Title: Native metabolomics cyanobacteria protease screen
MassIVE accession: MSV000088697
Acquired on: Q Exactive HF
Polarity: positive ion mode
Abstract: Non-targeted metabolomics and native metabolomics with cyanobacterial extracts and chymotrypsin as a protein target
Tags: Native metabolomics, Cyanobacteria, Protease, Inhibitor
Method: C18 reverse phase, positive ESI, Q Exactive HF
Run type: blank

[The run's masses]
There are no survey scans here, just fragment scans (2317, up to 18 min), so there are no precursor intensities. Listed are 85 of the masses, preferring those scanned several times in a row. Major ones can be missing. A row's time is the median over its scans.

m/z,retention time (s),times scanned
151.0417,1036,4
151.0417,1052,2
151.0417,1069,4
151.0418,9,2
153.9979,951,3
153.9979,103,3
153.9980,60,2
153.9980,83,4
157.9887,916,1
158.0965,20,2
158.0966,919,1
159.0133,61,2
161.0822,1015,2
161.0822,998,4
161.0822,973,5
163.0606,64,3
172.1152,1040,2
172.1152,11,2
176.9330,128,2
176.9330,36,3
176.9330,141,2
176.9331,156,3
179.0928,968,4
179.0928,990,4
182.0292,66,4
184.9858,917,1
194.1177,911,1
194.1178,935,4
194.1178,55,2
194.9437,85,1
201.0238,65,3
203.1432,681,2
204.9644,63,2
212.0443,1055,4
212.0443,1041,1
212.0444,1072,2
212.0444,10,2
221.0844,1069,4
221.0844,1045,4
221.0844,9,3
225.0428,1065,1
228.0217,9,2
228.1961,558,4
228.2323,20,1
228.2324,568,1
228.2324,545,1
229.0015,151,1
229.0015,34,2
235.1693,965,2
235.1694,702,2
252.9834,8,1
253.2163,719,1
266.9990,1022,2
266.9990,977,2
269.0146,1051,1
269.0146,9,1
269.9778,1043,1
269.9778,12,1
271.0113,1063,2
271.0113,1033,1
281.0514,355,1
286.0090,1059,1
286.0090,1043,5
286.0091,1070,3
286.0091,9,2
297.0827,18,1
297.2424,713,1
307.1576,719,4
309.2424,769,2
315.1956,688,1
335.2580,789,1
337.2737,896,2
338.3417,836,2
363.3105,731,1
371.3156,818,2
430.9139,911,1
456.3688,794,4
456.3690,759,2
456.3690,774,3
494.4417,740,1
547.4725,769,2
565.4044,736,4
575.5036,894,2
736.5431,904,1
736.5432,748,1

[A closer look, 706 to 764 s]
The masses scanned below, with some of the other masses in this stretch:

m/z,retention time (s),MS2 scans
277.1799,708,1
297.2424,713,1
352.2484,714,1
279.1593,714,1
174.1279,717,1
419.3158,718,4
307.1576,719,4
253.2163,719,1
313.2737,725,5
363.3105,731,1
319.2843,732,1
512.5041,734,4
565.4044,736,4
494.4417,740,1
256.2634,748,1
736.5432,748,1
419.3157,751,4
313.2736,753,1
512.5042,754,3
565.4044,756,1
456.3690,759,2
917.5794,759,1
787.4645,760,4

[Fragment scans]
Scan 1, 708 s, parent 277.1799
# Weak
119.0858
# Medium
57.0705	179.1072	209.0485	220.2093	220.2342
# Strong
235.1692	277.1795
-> Precursor loses C2H2O to 235.1692. [M+H]+ of C17H24O3; a weak lead is (2,6-ditert-butyl-4-formylphenyl) acetate, CC(=O)Oc1c(C(C)(C)C)cc(C=O)cc1C(C)(C)C or something close to it. (p = 0.50).
Possible structures for C17H24O3 [M+H]+ (probability):
  (2,6-ditert-butyl-4-formylphenyl) acetate, CC(=O)Oc1c(C(C)(C)C)cc(C=O)cc1C(C)(C)C (0.21)
  (2,4-ditert-butyl-6-formylphenyl) acetate, CC(=O)Oc1c(C=O)cc(C(C)(C)C)cc1C(C)(C)C (0.05)
  (3,6-ditert-butyl-2-formylphenyl) acetate, CC(=O)Oc1c(C(C)(C)C)ccc(C(C)(C)C)c1C=O (0.03)
  CC(=O)OC=C1C=C(C(C)(C)C)C(=O)C(C(C)(C)C)=C1 (0.03)
  something else (0.68)

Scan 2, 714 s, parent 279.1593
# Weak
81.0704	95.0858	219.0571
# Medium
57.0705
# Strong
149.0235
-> Likely Dibutyl phthalate, CCCCOC(=O)c1ccccc1C(=O)OCCCC or a close isomer (C16H22O4, [M+H]+). (p = 0.81) Likely class: Benzene and substituted derivatives.

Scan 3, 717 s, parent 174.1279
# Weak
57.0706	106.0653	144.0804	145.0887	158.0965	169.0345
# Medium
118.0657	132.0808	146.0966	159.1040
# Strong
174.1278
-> Precursor loses C2H4 to 146.0966, C3H6 to 132.0808, C4H8 to 118.0657. Fragment formulas: 158.0965 C11H12N+, 146.0966 C10H12N+, 132.0808 C9H10N+, 118.0657 C8H8N+. Likely 2,2,4-Trimethyl-1,2-dihydroquinoline, CC1=CC(C)(C)Nc2ccccc21 (C12H15N, [M+H]+). (p = 0.86). Likely class: Quinolines and derivatives.
Possible structures for C12H15N [M+H]+ (probability):
  2,2,4-Trimethyl-1,2-dihydroquinoline, CC1=CC(C)(C)Nc2ccccc21 (0.86)
  something else (0.14)

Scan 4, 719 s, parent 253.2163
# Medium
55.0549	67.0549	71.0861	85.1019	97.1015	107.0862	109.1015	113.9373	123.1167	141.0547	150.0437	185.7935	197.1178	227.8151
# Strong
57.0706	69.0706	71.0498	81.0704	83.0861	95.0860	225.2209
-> Precursor loses CO to 225.2209. Ion formula C16H29O2+; adduct and structure open. (p = 1.00) Likely class: Fatty Acyls.

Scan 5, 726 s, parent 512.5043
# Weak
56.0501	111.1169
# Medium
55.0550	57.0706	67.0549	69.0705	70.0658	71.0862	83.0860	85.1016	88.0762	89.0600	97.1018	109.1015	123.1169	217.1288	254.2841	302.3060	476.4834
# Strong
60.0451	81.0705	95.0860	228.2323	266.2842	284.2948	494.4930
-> A weak lead: Cer 32:0;O2, C32H65NO3, [M+H]+. (p = 0.65)

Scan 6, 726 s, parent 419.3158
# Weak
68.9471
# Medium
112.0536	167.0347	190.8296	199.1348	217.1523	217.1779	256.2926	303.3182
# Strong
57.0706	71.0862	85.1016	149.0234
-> Formula candidates: C26H43O4+ 0.87. The first would be C26H42O4 as [M+H]+. If C26H43O4+: peaks explained: 167.0347 C8H7O4+, 149.0234 C8H5O3+, 85.1016 C6H13+, 71.0862 C5H11+, 57.0706 C4H9+. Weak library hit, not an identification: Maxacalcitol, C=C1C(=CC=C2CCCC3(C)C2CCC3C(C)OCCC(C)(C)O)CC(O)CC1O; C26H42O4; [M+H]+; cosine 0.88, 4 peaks.

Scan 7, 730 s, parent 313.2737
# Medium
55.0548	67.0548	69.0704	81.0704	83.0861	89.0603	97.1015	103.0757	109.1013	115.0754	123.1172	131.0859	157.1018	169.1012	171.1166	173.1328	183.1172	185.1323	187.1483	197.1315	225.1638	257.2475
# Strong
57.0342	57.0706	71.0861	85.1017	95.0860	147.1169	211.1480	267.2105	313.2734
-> Assigned product ions: 95.0860 C7H11+, 85.1017 C6H13+, 71.0861 C5H11+, 57.0706 C4H9+. Probably MG 16:0, C19H38O4, as [M+H-H2O]+. (p = 0.80)

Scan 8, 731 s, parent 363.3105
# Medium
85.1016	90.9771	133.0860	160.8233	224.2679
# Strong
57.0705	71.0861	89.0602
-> Likely 3,6,9,12-Tetraoxatetracosan-1-ol, CCCCCCCCCCCCOCCOCCOCCOCCO or a close isomer (C20H42O5, [M+H]+). (p = 0.74)

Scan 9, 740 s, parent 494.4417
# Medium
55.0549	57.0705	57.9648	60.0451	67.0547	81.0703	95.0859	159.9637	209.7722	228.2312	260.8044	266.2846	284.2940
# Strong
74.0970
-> Fragments with one fitting formula: 95.0859 C7H11+, 81.0703 C6H9+, 74.0970 C4H12N+, 67.0547 C5H7+.

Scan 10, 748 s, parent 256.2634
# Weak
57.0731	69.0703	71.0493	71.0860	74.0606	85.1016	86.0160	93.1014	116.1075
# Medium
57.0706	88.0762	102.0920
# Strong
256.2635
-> Likely Palmitamide, CCCCCCCCCCCCCCCC(N)=O or a close isomer (C16H33NO, [M+H]+). (p = 0.86)

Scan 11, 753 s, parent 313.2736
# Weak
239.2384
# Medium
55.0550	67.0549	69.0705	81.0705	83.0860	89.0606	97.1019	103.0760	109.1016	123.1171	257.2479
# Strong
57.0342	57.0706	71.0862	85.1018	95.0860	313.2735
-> Probably MG 16:0, C19H38O4, as [M+H-H2O]+. (p = 0.84)

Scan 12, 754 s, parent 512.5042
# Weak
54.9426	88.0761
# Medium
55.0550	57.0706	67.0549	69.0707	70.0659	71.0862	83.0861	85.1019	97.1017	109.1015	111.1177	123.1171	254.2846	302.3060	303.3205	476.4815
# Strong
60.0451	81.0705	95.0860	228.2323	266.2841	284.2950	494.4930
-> Fragments: 284.2950 C18H38NO+, 228.2323 C14H30NO+. A weak lead: Cer 32:0;O2, C32H65NO3, [M+H]+. (p = 0.65)

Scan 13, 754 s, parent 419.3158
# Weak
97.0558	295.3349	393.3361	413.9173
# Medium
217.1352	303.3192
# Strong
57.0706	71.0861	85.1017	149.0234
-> Fragments with one fitting formula: 149.0234 C8H5O3+, 85.1017 C6H13+, 71.0861 C5H11+.

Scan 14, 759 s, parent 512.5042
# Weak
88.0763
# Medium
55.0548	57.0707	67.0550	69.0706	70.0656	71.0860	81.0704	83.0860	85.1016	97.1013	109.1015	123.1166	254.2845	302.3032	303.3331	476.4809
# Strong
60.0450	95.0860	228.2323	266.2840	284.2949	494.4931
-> A weak lead: Cer 32:0;O2, C32H65NO3, [M+H]+. (p = 0.65)

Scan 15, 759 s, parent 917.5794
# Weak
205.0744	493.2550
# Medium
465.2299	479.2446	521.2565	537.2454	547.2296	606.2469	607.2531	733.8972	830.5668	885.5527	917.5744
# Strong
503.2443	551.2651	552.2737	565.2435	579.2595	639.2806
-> Assigned ions: 885.5527 C55H73N4O6+, 552.2737 C30H38N3O7+, 493.2550 C37H33O+. Ion formula probably C56H77N4O7+. (p = 0.54).
Possible structures for C56H76N4O7 [M+H]+ (probability):
  C=Cc1c(C)c2cc3nc(c4c5nc(cc6[nH]c(cc1[nH]2)c(C)c6CC)C(C)=C5C(=O)OC4(OC)C(=O)OC)C(CCC(=O)OCC=C(C)CCCC(C)CCCC(C)CCCC(C)C)C3C (0.27)
  C=Cc1c2[nH]c(c1C)C=C1N=C(C(=C(O)C(=O)OC)C3=NC(=CC4=NC(=C2)C(C)=C4CC)C(C)=C3C(=O)OC)C(CCC(=O)OCC=C(C)CCCC(C)CCCC(C)CCCC(C)C)C1C (0.04)
  something else (0.69)

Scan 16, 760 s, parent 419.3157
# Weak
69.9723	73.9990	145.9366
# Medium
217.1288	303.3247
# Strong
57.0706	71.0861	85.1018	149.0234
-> Fragments with one fitting formula: 149.0234 C8H5O3+, 85.1018 C6H13+, 71.0861 C5H11+.

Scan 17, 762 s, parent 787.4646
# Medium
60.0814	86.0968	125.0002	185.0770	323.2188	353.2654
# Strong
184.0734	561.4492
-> Fragments with one fitting formula: 86.0968 C5H12N+, 60.0814 C3H10N+.

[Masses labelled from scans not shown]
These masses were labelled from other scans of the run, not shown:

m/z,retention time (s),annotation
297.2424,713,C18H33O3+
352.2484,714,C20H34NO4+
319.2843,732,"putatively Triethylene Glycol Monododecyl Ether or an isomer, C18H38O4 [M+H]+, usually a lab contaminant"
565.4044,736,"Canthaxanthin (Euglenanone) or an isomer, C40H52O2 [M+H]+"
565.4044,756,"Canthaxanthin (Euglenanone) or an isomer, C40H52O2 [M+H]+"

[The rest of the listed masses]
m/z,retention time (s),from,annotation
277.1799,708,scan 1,"tentatively (2,6-ditert-butyl-4-formylphenyl) acetate or an isomer, C17H24O3 [M+H]+, usually a lab contaminant"
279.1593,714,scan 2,"likely Dibutyl phthalate or an isomer, C16H22O4 [M+H]+, usually a lab contaminant"
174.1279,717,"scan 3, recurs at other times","likely 2,2,4-Trimethyl-1,2-dihydroquinoline, C12H15N [M+H]+, usually a lab contaminant (perhaps background, or a peak's tail)"
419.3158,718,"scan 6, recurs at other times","not assigned (perhaps background, or a peak's tail)"
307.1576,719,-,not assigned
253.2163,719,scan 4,C16H29O2+
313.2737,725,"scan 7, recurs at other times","likely MG 16:0, C19H38O4 [M+H-H2O]+ (perhaps background, or a peak's tail)"
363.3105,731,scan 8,"likely 3,6,9,12-Tetraoxatetracosan-1-ol or an isomer, C20H42O5 [M+H]+, usually a lab contaminant"
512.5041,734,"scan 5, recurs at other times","tentatively Cer 32:0;O2, C32H65NO3 [M+H]+ (perhaps background, or a peak's tail)"
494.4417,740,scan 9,not assigned
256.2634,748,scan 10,"likely Palmitamide or an isomer, C16H33NO [M+H]+, usually a lab contaminant"
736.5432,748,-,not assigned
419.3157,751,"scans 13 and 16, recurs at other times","not assigned (perhaps background, or a peak's tail)"
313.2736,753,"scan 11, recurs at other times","likely MG 16:0, C19H38O4 [M+H-H2O]+ (perhaps background, or a peak's tail)"
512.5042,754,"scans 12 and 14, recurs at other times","tentatively Cer 32:0;O2, C32H65NO3 [M+H]+ (perhaps background, or a peak's tail)"
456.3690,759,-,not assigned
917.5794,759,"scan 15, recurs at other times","tentatively C56H77N4O7+ (perhaps background, or a peak's tail)"
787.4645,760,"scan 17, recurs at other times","not assigned (perhaps background, or a peak's tail)"